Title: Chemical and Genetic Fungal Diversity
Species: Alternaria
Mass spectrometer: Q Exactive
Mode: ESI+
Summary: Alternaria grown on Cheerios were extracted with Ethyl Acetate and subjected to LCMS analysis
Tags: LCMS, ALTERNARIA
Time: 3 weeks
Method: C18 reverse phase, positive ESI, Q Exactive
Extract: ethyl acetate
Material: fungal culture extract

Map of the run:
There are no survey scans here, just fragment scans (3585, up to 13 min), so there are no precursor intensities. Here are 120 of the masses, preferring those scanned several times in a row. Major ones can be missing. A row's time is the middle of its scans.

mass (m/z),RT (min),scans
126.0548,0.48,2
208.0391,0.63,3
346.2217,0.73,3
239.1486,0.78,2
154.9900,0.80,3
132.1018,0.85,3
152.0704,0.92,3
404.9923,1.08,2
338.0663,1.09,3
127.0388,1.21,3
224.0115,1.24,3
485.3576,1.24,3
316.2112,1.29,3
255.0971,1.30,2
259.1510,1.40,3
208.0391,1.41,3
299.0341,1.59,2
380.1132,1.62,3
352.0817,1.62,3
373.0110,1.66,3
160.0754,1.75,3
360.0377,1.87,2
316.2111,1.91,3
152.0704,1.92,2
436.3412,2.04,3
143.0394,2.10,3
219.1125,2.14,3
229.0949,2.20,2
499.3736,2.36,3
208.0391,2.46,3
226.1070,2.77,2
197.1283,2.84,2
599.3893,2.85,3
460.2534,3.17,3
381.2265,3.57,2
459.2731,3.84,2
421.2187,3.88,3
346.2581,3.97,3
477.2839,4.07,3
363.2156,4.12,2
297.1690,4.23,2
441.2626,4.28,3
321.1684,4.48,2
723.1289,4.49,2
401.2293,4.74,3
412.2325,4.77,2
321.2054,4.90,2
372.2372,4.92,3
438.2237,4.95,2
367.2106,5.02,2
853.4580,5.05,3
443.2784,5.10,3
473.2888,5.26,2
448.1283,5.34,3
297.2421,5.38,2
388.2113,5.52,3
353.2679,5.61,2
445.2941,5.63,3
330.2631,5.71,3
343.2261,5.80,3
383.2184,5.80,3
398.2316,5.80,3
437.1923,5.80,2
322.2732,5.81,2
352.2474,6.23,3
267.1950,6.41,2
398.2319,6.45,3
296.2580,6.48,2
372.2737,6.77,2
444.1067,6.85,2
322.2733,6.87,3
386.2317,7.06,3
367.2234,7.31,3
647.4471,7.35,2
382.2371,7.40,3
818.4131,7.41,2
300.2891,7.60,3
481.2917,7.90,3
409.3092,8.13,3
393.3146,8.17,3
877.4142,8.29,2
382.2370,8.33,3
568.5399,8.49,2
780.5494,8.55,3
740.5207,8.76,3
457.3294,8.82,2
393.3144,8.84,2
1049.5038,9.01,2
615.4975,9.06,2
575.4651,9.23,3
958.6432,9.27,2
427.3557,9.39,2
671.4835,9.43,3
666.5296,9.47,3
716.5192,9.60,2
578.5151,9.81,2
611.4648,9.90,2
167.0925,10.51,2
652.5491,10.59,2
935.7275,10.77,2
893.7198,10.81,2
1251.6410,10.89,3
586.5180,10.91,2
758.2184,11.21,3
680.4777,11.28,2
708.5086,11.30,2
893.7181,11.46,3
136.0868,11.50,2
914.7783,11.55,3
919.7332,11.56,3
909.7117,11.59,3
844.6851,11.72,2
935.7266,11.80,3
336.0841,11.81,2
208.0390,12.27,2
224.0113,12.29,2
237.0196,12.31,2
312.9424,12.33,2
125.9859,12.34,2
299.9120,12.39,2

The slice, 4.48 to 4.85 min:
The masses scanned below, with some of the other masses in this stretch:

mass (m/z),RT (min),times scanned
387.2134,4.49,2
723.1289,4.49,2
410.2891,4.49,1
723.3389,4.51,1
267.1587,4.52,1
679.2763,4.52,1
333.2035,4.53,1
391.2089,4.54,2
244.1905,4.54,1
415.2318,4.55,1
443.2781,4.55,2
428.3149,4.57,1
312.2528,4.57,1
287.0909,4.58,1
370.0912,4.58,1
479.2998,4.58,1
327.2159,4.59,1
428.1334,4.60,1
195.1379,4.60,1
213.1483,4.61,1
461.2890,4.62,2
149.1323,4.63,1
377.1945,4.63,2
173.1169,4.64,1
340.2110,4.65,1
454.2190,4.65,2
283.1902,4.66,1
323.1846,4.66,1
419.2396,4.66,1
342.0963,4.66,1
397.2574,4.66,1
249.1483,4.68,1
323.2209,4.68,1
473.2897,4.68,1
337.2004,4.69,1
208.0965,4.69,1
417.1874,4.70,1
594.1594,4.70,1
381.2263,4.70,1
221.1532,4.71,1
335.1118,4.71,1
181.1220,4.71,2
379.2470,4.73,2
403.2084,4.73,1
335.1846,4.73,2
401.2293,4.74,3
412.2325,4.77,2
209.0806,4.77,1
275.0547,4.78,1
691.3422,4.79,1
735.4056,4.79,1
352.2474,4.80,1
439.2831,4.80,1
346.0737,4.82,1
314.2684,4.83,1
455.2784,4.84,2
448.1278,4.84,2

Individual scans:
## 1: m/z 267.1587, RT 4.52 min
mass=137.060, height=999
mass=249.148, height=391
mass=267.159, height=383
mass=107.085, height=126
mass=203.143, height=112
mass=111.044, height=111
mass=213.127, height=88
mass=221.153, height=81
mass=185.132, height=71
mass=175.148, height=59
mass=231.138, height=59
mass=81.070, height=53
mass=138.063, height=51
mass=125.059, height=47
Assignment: The ion is C15H23O4+. Estimated probability 1.00.
Fragment ions: 267.159 precursor | 249.148 C15H21O3+ (loss of H2O) | 231.138 C15H19O2+ (loss of 2 H2O) | 221.153 C14H21O2+ (loss of CH2O2) | 213.127 C15H17O+ (loss of 3 H2O) | 203.143 C14H19O+ (loss of CH2O2 + H2O) | 185.132 C14H17+ | 175.148 C13H19+ (loss of C2H4O4) | 137.060 C8H9O2+ (loss of C7H14O2) | 125.059 C7H9O2+ (loss of C8H14O2) | 111.044 C6H7O2+ (loss of C9H16O2) | 107.085 C8H11+ (loss of C7H12O4) | 81.070 C6H9+ (loss of C9H14O4)

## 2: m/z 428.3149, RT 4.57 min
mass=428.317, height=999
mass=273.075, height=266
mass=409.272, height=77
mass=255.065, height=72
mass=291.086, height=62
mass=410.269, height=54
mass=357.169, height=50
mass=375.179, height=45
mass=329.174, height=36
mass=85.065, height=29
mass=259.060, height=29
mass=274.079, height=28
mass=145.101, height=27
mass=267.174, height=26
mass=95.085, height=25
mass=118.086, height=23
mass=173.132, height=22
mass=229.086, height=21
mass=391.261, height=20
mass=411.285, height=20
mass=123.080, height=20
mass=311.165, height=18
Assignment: Tentative composition C27H42NO3+.

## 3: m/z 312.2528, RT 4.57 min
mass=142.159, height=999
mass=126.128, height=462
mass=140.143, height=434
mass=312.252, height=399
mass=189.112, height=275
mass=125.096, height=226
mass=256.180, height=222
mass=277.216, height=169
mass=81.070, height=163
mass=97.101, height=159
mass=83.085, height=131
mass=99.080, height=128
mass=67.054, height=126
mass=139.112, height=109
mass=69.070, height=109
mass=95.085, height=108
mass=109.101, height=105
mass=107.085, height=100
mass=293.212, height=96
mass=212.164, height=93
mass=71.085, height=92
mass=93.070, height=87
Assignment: The ion is C18H34NO3+. Estimated probability 0.99.
Fragment ions: 312.252 precursor | 277.216 C18H29O2+ (loss of H2O + NH3) | 212.164 C12H22NO2+ (loss of C6H12O) | 139.112 C9H15O+ (loss of C9H19NO2) | 125.096 C8H13O+ (loss of C10H21NO2) | 109.101 C8H13+ | 107.085 C8H11+ | 99.080 C6H11O+ | 97.101 C7H13+ | 95.085 C7H11+ | 93.070 C7H9+ | 83.085 C6H11+ | 81.070 C6H9+ | 71.085 C5H11+ | 69.070 C5H9+ | 67.054 C5H7+

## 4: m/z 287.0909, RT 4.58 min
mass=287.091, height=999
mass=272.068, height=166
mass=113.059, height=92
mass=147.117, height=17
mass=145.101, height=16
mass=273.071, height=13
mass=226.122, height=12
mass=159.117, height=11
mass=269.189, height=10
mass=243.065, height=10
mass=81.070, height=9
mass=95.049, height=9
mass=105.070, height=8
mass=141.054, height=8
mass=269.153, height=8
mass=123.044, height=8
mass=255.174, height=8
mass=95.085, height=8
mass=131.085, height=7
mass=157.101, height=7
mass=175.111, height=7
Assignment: C16H15O5+; most likely C16H14O5 as [M+H]+. No structure assigned. Estimated probability 1.00.
Fragment ions: 287.091 precursor | 272.068 C15H12O5+• | 243.065 C14H11O4+ (loss of C2H4O) | 157.101 C12H13+ (loss of C4H2O5) | 141.054 C7H9O3+ (loss of C9H6O2) | 131.085 C10H11+ (loss of C6H4O5) | 123.044 C7H7O2+ (loss of C9H8O3) | 113.059 C6H9O2+ (loss of C10H6O3) | 105.070 C8H9+ (loss of C8H6O5) | 95.049 C6H7O+ (loss of C10H8O4) | 81.070 C6H9+
Chance of each structure for C16H14O5 [M+H]+: Lichexanthone, COc1cc(C)c2c(=O)c3c(O)cc(OC)cc3oc2c1 (17%) | Heminigerone, COc1cc(OC)c2c(O)c3c(=O)cc(C)oc3cc2c1 (10%) | Flavasperone, COc1cc(OC)c2c(c1)cc(O)c1c(=O)cc(C)oc12 (7%) | 1-hydroxy-6,8-dimethoxy-3-methylxanthone, COc1cc(OC)c2c(=O)c3c(O)cc(C)cc3oc2c1 (5%) | COc1cc(C)c2c(=O)c3c(OC)cc(O)cc3oc2c1 (4%) | something else (57%)

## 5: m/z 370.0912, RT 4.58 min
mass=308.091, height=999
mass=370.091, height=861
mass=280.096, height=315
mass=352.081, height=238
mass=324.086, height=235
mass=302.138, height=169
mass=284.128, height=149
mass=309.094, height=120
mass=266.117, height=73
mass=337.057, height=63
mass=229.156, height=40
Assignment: The ion is C19H16NO7+. Estimated probability 0.99.
Fragment ions: 370.091 precursor | 352.081 C19H14NO6+ (loss of H2O) | 324.086 C18H14NO5+ (loss of CH2O2) | 308.091 C18H14NO4+ (loss of CH2O3) | 280.096 C17H14NO3+ (loss of C2H2O4)

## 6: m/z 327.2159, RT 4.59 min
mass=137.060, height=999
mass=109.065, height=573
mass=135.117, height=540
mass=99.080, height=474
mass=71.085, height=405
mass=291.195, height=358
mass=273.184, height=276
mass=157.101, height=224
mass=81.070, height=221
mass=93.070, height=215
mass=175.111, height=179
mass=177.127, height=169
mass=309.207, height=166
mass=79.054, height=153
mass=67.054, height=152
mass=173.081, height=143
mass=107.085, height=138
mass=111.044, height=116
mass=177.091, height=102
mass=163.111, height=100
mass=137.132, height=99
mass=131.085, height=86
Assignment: The ion is C18H31O5+. Estimated probability 0.97.
Fragment ions: 291.195 C18H27O3+ (loss of 2 H2O) | 273.184 C18H25O2+ (loss of 3 H2O) | 177.127 C12H17O+ (loss of C6H14O4) | 177.091 C11H13O2+ | 175.111 C12H15O+ | 173.081 C8H13O4+ (loss of C10H18O) | 163.111 C11H15O+ (loss of C7H16O4) | 157.101 C12H13+ | 137.132 C10H17+ (loss of C8H14O5) | 137.060 C8H9O2+ (loss of C10H22O3) | 135.117 C10H15+ (loss of C8H16O5) | 131.085 C10H11+ | 111.044 C6H7O2+ | 109.065 C7H9O+ | 107.085 C8H11+ | 99.080 C6H11O+ | 93.070 C7H9+ | 81.070 C6H9+ | 79.054 C6H7+ | 71.085 C5H11+ | 67.054 C5H7+

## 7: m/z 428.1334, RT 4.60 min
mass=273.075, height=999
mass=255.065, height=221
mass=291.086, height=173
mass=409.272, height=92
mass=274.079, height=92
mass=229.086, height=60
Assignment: The ion is C22H22NO8+. Estimated probability 0.98.
Fragment ions: 291.086 C15H15O6+ (loss of C7H7NO2) | 273.075 C15H13O5+ (loss of C7H9NO3) | 255.065 C15H11O4+ (loss of C7H11NO4) | 229.086 C14H13O3+ (loss of C8H9NO5)

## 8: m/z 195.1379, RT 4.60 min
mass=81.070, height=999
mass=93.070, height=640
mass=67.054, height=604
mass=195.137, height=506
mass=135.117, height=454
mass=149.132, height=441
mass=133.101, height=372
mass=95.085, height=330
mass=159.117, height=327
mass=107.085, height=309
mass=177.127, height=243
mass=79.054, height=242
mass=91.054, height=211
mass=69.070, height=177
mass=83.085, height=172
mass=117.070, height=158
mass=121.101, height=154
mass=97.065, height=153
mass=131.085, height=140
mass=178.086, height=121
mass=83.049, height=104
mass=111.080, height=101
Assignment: The ion is C12H19O2+. Estimated probability 1.00.
Fragment ions: 195.137 precursor | 177.127 C12H17O+ (loss of H2O) | 159.117 C12H15+ (loss of 2 H2O) | 149.132 C11H17+ (loss of CH2O2) | 135.117 C10H15+ (loss of C2H4O2) | 133.101 C10H13+ (loss of C2H6O2) | 131.085 C10H11+ | 117.070 C9H9+ | 111.080 C7H11O+ (loss of C5H8O) | 107.085 C8H11+ (loss of C4H8O2) | 97.065 C6H9O+ (loss of C6H10O) | 95.085 C7H11+ (loss of C5H8O2) | 93.070 C7H9+ (loss of C5H10O2) | 91.054 C7H7+ (loss of C5H12O2) | 83.085 C6H11+ (loss of C6H8O2) | 83.049 C5H7O+ (loss of C7H12O) | 81.070 C6H9+ (loss of C6H10O2) | 79.054 C6H7+ (loss of C6H12O2) | 69.070 C5H9+ (loss of C7H10O2) | 67.054 C5H7+ (loss of C7H12O2)

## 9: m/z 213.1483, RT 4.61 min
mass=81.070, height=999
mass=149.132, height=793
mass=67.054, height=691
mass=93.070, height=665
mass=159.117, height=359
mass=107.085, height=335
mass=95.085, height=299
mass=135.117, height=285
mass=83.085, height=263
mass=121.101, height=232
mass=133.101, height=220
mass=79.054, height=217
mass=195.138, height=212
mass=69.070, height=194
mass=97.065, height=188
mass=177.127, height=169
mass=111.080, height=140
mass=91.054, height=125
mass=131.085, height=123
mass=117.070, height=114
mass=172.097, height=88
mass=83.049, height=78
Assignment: The ion is C12H21O3+. Estimated probability 1.00.
Fragment ions: 195.138 C12H19O2+ (loss of H2O) | 177.127 C12H17O+ (loss of 2 H2O) | 159.117 C12H15+ (loss of 3 H2O) | 149.132 C11H17+ (loss of CH2O2 + H2O) | 135.117 C10H15+ (loss of C2H6O3) | 133.101 C10H13+ | 131.085 C10H11+ | 117.070 C9H9+ | 111.080 C7H11O+ (loss of C5H10O2) | 107.085 C8H11+ (loss of C4H10O3) | 97.065 C6H9O+ (loss of C6H12O2) | 95.085 C7H11+ (loss of C5H10O3) | 93.070 C7H9+ (loss of C5H12O3) | 91.054 C7H7+ | 83.085 C6H11+ (loss of C6H10O3) | 83.049 C5H7O+ (loss of C7H14O2) | 81.070 C6H9+ (loss of C6H12O3) | 79.054 C6H7+ (loss of C6H14O3) | 69.070 C5H9+ (loss of C7H12O3) | 67.054 C5H7+ (loss of C7H14O3)

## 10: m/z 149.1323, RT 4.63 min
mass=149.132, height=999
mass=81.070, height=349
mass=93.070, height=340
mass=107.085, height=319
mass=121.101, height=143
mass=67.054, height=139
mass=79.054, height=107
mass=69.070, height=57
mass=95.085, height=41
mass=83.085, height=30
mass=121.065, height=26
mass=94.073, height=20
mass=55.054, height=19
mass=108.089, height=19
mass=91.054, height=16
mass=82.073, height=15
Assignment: The ion is C11H17+. Estimated probability 1.00.
Fragment ions: 149.132 precursor | 107.085 C8H11+ (loss of C3H6) | 95.085 C7H11+ (loss of C4H6) | 93.070 C7H9+ (loss of C4H8) | 91.054 C7H7+ (loss of C4H10) | 83.085 C6H11+ (loss of C5H6) | 81.070 C6H9+ (loss of C5H8) | 79.054 C6H7+ (loss of C5H10) | 69.070 C5H9+ (loss of C6H8) | 67.054 C5H7+ (loss of C6H10) | 55.054 C4H7+ (loss of C7H10)

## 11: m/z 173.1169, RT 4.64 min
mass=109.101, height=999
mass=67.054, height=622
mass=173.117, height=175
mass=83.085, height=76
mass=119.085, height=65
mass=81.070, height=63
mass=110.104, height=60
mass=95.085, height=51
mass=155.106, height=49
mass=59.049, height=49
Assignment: The ion is C9H17O3+. Estimated probability 1.00.
Fragment ions: 173.117 precursor | 155.106 C9H15O2+ (loss of H2O) | 119.085 C9H11+ (loss of 3 H2O) | 109.101 C8H13+ (loss of CH2O2 + H2O) | 95.085 C7H11+ (loss of C2H6O3) | 83.085 C6H11+ (loss of C3H6O3) | 81.070 C6H9+ (loss of C3H8O3) | 67.054 C5H7+ (loss of C4H10O3) | 59.049 C3H7O+ (loss of C6H10O2)

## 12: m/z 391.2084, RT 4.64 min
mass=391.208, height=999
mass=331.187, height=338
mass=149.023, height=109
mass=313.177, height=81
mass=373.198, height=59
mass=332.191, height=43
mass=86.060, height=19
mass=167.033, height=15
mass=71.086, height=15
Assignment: C20H32NaO6+; most likely C20H32O6 as [M+Na]+. No structure assigned. Estimated probability 0.96.
Fragment ions: 391.208 precursor | 373.198 C20H30NaO5+ (loss of H2O) | 331.187 C18H28NaO4+ (loss of C2H4O2) | 313.177 C18H26NaO3+ (loss of C2H6O3) | 167.033 C8H7O4+ | 149.023 C8H5O3+ | 71.086 C5H11+

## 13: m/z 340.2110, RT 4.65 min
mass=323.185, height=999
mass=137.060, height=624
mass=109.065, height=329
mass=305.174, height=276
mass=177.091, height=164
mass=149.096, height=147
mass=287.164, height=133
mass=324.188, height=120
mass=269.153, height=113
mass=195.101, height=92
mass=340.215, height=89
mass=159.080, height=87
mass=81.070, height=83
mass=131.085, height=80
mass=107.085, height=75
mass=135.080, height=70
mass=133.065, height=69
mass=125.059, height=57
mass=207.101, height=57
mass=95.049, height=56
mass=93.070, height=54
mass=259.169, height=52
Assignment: C18H30NO5+; most likely C18H26O5 as [M+NH4]+. No structure assigned. Estimated probability 0.94.
Fragment ions: 340.215 precursor | 323.185 C18H27O5+ (loss of NH3) | 305.174 C18H25O4+ (loss of H2O + NH3) | 287.164 C18H23O3+ (loss of 2 H2O + NH3) | 269.153 C18H21O2+ | 259.169 C17H23O2+ | 207.101 C12H15O3+ (loss of C6H15NO2) | 195.101 C11H15O3+ (loss of C7H15NO2) | 177.091 C11H13O2+ (loss of C7H17NO3) | 159.080 C11H11O+ | 149.096 C10H13O+ (loss of C8H17NO4) | 137.060 C8H9O2+ | 135.080 C9H11O+ | 133.065 C9H9O+ | 131.085 C10H11+ | 125.059 C7H9O2+ | 109.065 C7H9O+ | 107.085 C8H11+ | 95.049 C6H7O+ | 93.070 C7H9+ | 81.070 C6H9+

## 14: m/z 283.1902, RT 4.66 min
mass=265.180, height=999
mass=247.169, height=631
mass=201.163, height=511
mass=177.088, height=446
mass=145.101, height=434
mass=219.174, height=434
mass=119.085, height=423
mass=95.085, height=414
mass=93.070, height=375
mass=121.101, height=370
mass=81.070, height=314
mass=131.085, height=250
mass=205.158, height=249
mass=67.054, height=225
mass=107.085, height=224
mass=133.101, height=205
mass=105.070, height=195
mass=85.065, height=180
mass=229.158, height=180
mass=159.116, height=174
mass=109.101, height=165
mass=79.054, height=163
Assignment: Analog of Protolichesterinic acid (C=C1C(=O)OC(CCCCCCCCCCCCC)C1C(=O)O); mass difference -42.0470, -C3H6. So [M+H]+ of C16H26O4. Treat the relationship as a lead only.
Fragment ions: 265.180 C16H25O3+ (loss of H2O) | 247.169 C16H23O2+ (loss of 2 H2O) | 229.158 C16H21O+ (loss of 3 H2O) | 219.174 C15H23O+ (loss of CH2O2 + H2O) | 201.163 C15H21+ | 145.101 C11H13+ | 133.101 C10H13+ (loss of C6H14O4) | 131.085 C10H11+ | 119.085 C9H11+ (loss of C7H16O4) | 109.101 C8H13+ (loss of C8H14O4) | 107.085 C8H11+ (loss of C8H16O4) | 105.070 C8H9+ (loss of C8H18O4) | 95.085 C7H11+ (loss of C9H16O4) | 93.070 C7H9+ (loss of C9H18O4) | 81.070 C6H9+ | 79.054 C6H7+ | 67.054 C5H7+

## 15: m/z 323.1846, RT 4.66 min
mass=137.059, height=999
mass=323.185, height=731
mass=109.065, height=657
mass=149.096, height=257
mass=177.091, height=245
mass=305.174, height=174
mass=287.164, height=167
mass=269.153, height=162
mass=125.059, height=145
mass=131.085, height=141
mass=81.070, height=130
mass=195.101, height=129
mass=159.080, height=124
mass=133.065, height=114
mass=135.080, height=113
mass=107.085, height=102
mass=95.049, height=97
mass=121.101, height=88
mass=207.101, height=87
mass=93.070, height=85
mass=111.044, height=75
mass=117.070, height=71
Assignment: Comes out with scan 13, and the two masses fit one molecule, C18H26O5, as [M+NH4]+ there and [M+H]+ here. That would make the ion C18H27O5+.
Fragment ions: 323.185 precursor | 305.174 C18H25O4+ (loss of H2O) | 287.164 C18H23O3+ (loss of 2 H2O) | 269.153 C18H21O2+ (loss of 3 H2O) | 207.101 C12H15O3+ (loss of C6H12O2) | 195.101 C11H15O3+ (loss of C7H12O2) | 177.091 C11H13O2+ (loss of C7H14O3) | 159.080 C11H11O+ (loss of C7H16O4) | 149.096 C10H13O+ (loss of C8H14O4) | 137.059 C8H9O2+ (loss of C10H18O3) | 135.080 C9H11O+ (loss of C9H16O4) | 133.065 C9H9O+ (loss of C9H18O4) | 131.085 C10H11+ (loss of C8H16O5) | 125.059 C7H9O2+ (loss of C11H18O3) | 117.070 C9H9+ | 111.044 C6H7O2+ | 109.065 C7H9O+ | 107.085 C8H11+ | 95.049 C6H7O+ | 93.070 C7H9+ | 81.070 C6H9+

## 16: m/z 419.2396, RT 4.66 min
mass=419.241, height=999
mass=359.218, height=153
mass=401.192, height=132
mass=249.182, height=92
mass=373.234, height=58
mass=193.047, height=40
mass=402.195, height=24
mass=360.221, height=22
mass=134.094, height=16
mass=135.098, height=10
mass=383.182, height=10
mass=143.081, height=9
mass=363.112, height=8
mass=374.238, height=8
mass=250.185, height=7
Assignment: C22H36NaO6+; most likely C22H36O6 as [M+Na]+. No structure assigned. Estimated probability 0.94.
Fragment ions: 419.241 precursor | 373.234 C21H34NaO4+ (loss of CH2O2) | 359.218 C20H32NaO4+ (loss of C2H4O2) | 249.182 C14H26NaO2+ (loss of C8H10O4) | 193.047 C8H10NaO4+

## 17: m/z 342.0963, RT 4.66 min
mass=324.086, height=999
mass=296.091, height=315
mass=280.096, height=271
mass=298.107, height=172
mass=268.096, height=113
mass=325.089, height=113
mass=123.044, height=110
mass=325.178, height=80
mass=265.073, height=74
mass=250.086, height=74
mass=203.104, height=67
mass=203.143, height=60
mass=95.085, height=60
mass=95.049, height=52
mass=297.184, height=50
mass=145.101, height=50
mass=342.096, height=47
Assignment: C18H16NO6+; most likely C18H15NO6 as [M+H]+. No structure assigned. Estimated probability 0.93.
Fragment ions: 342.096 precursor | 324.086 C18H14NO5+ (loss of H2O) | 298.107 C17H16NO4+ (loss of CO2) | 296.091 C17H14NO4+ (loss of CH2O2) | 280.096 C17H14NO3+ (loss of CH2O3) | 268.096 C16H14NO3+ (loss of C2H2O3) | 250.086 C16H12NO2+ (loss of C2H4O4) | 123.044 C7H7O2+ | 95.049 C6H7O+

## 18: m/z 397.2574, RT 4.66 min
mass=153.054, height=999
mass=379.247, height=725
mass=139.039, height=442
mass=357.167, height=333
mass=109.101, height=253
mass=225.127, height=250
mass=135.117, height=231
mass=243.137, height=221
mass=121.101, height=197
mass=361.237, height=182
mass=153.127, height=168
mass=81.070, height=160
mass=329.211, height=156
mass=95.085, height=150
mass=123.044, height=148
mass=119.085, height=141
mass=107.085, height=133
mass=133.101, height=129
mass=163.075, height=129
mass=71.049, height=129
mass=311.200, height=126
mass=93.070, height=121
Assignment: Elutes with scan 16, and the two masses fit one molecule, C22H36O6, as [M+Na]+ there and [M+H]+ here. The ion is then C22H37O6+.
Fragment ions: 379.247 C22H35O5+ (loss of H2O) | 361.237 C22H33O4+ (loss of 2 H2O) | 329.211 C21H29O3+ | 311.200 C21H27O2+ | 163.075 C10H11O2+ | 153.127 C10H17O+ | 153.054 C8H9O3+ | 139.039 C7H7O3+ | 135.117 C10H15+ | 133.101 C10H13+ | 123.044 C7H7O2+ | 119.085 C9H11+ | 109.101 C8H13+ | 107.085 C8H11+ | 95.085 C7H11+ | 93.070 C7H9+ | 81.070 C6H9+ | 71.049 C4H7O+

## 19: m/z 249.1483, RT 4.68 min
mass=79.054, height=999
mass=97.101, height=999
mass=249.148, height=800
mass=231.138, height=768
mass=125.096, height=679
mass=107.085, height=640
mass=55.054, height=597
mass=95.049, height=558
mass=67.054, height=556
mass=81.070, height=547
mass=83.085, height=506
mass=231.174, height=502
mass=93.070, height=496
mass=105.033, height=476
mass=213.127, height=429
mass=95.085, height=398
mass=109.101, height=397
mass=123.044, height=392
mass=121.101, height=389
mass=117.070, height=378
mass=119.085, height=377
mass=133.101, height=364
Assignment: The ion is C15H21O3+. Estimated probability 1.00.
Fragment ions: 249.148 precursor | 231.138 C15H19O2+ (loss of H2O) | 213.127 C15H17O+ (loss of 2 H2O) | 133.101 C10H13+ (loss of C5H8O3) | 125.096 C8H13O+ (loss of C7H8O2) | 123.044 C7H7O2+ (loss of C8H14O) | 119.085 C9H11+ (loss of C6H10O3) | 117.070 C9H9+ (loss of C6H12O3) | 109.101 C8H13+ (loss of C7H8O3) | 107.085 C8H11+ (loss of C7H10O3) | 105.033 C7H5O+ (loss of C8H16O2) | 97.101 C7H13+ (loss of C8H8O3) | 95.085 C7H11+ (loss of C8H10O3) | 95.049 C6H7O+ (loss of C9H14O2) | 93.070 C7H9+ (loss of C8H12O3) | 83.085 C6H11+ (loss of C9H10O3) | 81.070 C6H9+ (loss of C9H12O3) | 79.054 C6H7+ (loss of C9H14O3) | 67.054 C5H7+ (loss of C10H14O3) | 55.054 C4H7+ (loss of C11H14O3)

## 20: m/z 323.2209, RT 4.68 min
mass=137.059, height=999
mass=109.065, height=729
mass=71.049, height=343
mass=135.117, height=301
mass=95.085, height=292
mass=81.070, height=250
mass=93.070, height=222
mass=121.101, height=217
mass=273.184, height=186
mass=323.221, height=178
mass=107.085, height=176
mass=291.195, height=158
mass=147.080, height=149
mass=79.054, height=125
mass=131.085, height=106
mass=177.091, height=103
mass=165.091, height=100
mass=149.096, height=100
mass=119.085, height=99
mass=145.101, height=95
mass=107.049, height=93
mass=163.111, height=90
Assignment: The ion is C19H31O4+. Estimated probability 1.00.
Fragment ions: 323.221 precursor | 291.195 C18H27O3+ (loss of CH4O) | 273.184 C18H25O2+ | 177.091 C11H13O2+ (loss of C8H18O2) | 165.091 C10H13O2+ (loss of C9H18O2) | 163.111 C11H15O+ (loss of C8H16O3) | 149.096 C10H13O+ (loss of C9H18O3) | 147.080 C10H11O+ (loss of C9H20O3) | 145.101 C11H13+ (loss of C8H18O4) | 137.059 C8H9O2+ (loss of C11H22O2) | 135.117 C10H15+ (loss of C9H16O4) | 131.085 C10H11+ (loss of C9H20O4) | 119.085 C9H11+ | 109.065 C7H9O+ | 107.085 C8H11+ | 107.049 C7H7O+ | 95.085 C7H11+ | 93.070 C7H9+ | 81.070 C6H9+ | 79.054 C6H7+ | 71.049 C4H7O+

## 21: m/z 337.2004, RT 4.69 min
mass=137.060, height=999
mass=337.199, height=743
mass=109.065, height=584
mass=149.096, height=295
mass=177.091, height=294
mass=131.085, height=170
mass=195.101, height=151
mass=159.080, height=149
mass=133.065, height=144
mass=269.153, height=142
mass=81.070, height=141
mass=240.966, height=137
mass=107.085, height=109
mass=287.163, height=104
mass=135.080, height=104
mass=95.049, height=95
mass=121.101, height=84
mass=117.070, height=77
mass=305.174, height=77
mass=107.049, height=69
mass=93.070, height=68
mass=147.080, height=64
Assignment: The ion is C19H29O5+. Estimated probability 0.95.
Fragment ions: 337.199 precursor | 305.174 C18H25O4+ (loss of CH4O) | 287.163 C18H23O3+ | 269.153 C18H21O2+ | 195.101 C11H15O3+ (loss of C8H14O2) | 177.091 C11H13O2+ (loss of C8H16O3) | 159.080 C11H11O+ (loss of C8H18O4) | 149.096 C10H13O+ (loss of C9H16O4) | 147.080 C10H11O+ (loss of C9H18O4) | 137.060 C8H9O2+ | 135.080 C9H11O+ | 133.065 C9H9O+ | 131.085 C10H11+ | 117.070 C9H9+ | 109.065 C7H9O+ | 107.085 C8H11+ | 107.049 C7H7O+ | 95.049 C6H7O+ | 93.070 C7H9+ | 81.070 C6H9+

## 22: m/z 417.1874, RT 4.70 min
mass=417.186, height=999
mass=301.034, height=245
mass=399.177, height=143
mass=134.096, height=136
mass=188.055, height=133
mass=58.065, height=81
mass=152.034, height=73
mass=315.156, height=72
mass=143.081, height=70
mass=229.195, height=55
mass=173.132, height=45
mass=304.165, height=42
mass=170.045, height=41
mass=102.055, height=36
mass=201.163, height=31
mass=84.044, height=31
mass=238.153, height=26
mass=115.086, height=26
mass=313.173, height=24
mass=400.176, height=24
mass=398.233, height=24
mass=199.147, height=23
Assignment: Tentative composition C21H30NaO7+. A better scan would help confirm this.

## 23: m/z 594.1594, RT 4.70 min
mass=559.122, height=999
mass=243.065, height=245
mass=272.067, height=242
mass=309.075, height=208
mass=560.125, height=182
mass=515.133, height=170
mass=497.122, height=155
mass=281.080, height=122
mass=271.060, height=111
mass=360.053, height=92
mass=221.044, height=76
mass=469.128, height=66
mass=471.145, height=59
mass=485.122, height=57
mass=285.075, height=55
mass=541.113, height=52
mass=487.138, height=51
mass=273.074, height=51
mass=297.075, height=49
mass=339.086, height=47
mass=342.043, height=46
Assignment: C30H28NO12+; most likely C30H24O12 as [M+NH4]+. No structure assigned. Estimated probability 0.97.
Fragment ions: 559.122 C30H23O11+ (loss of H2O + NH3) | 541.113 C30H21O10+ (loss of 2 H2O + NH3) | 515.133 C29H23O9+ (loss of CH5NO3) | 497.122 C29H21O8+ | 487.138 C28H23O8+ (loss of C2H5NO4) | 485.122 C28H21O8+ (loss of C2H7NO4) | 469.128 C28H21O7+ (loss of C2H7NO5) | 339.086 C19H15O6+ | 309.075 C18H13O5+ | 297.075 C17H13O5+ | 285.075 C16H13O5+ | 281.080 C17H13O4+ | 272.067 C15H12O5+• | 271.060 C15H11O5+ | 243.065 C14H11O4+ | 221.044 C11H9O5+
Chance of each structure for C30H24O12 [M+NH4]+: COc1cc(O)c2c(c1)C1=C(c3c(O)c(O)cc(C)c3-c3cc(OC)cc(O)c3C(=O)O)C(=O)C(O)=CC1(C)OC2=O (20%) | COc1cc(O)c2c(c1)C1=CC(=O)C3(O)Oc4c(O)cc(C)c(-c5cc(OC)cc(O)c5C(=O)O)c4C3C1(C)OC2=O (in silico) (3%) | something else (77%)

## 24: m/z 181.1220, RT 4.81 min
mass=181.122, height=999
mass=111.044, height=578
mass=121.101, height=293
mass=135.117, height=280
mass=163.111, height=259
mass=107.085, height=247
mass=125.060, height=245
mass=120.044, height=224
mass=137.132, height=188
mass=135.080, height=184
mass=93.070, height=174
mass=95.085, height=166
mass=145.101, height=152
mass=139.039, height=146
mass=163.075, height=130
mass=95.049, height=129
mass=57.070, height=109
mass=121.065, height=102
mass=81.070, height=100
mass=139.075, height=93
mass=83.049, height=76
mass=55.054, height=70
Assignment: The ion is C11H17O2+. Estimated probability 1.00.
Fragment ions: 181.122 precursor | 163.111 C11H15O+ (loss of H2O) | 145.101 C11H13+ (loss of 2 H2O) | 139.075 C8H11O2+ (loss of C3H6) | 137.132 C10H17+ (loss of CO2) | 135.117 C10H15+ (loss of CH2O2) | 135.080 C9H11O+ (loss of C2H6O) | 125.060 C7H9O2+ (loss of C4H8) | 121.065 C8H9O+ (loss of C3H8O) | 111.044 C6H7O2+ (loss of C5H10) | 107.085 C8H11+ (loss of C3H6O2) | 95.085 C7H11+ (loss of C4H6O2) | 95.049 C6H7O+ (loss of C5H10O) | 93.070 C7H9+ (loss of C4H8O2) | 83.049 C5H7O+ (loss of C6H10O) | 81.070 C6H9+ (loss of C5H8O2) | 57.070 C4H9+ (loss of C7H8O2) | 55.054 C4H7+ (loss of C7H10O2)

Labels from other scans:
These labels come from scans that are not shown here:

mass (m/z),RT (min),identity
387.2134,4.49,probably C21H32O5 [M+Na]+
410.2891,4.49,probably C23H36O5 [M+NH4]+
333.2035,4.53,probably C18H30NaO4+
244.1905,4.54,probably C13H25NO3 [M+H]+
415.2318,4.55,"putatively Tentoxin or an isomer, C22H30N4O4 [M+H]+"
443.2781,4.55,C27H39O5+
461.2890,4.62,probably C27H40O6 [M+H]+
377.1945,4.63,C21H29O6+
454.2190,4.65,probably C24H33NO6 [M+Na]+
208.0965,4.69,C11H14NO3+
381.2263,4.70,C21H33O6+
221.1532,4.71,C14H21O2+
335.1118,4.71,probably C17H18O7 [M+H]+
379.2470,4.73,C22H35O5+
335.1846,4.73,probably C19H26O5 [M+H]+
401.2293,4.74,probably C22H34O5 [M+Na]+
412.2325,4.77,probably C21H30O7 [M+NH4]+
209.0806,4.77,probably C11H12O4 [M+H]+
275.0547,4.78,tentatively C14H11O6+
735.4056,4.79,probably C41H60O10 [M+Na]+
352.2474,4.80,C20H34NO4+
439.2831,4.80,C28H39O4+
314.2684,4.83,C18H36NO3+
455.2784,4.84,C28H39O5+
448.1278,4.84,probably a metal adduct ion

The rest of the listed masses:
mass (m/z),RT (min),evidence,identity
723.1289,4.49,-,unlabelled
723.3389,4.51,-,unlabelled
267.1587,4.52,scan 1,C15H23O4+
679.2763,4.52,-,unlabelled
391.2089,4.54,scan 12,probably C20H32O6 [M+Na]+
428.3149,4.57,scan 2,tentatively C27H42NO3+
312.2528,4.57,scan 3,C18H34NO3+
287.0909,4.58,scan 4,probably C16H14O5 [M+H]+
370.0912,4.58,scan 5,C19H16NO7+
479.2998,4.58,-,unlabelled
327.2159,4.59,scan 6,C18H31O5+
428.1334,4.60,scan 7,C22H22NO8+
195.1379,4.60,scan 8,C12H19O2+
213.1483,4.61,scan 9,C12H21O3+
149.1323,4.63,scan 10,C11H17+
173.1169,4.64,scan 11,C9H17O3+
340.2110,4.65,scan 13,probably C18H26O5 [M+NH4]+
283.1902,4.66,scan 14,probably C16H26O4 [M+H]+
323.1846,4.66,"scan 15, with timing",probably [M+H]+ of the molecule that gives 340.2110 (C18H26O5)
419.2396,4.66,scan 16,probably C22H36O6 [M+Na]+
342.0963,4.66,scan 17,probably C18H15NO6 [M+H]+
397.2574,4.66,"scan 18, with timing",probably [M+H]+ of the molecule that gives 419.2396 (C22H36O6)
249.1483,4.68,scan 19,C15H21O3+
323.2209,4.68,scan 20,C19H31O4+
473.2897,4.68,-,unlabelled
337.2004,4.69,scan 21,C19H29O5+
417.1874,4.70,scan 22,tentatively C21H30NaO7+
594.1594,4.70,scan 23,probably C30H24O12 [M+NH4]+
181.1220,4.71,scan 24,C11H17O2+
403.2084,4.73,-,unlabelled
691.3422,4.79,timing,probably [2M+Na]+ of the molecule that gives 335.1846 (C19H26O5)
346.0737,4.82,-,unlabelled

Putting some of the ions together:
- At 4.65 min, 2 masses probably come from one molecule, C18H26O5: 340.2110 [M+NH4]+ and 323.1846 [M+H]+.
- At 4.66 min, 2 masses probably come from one molecule, C22H36O6: 419.2396 [M+Na]+ and 397.2574 [M+H]+.
- At 4.73 min, 2 masses probably come from one molecule, C19H26O5: 335.1846 [M+H]+ and 691.3422 [2M+Na]+.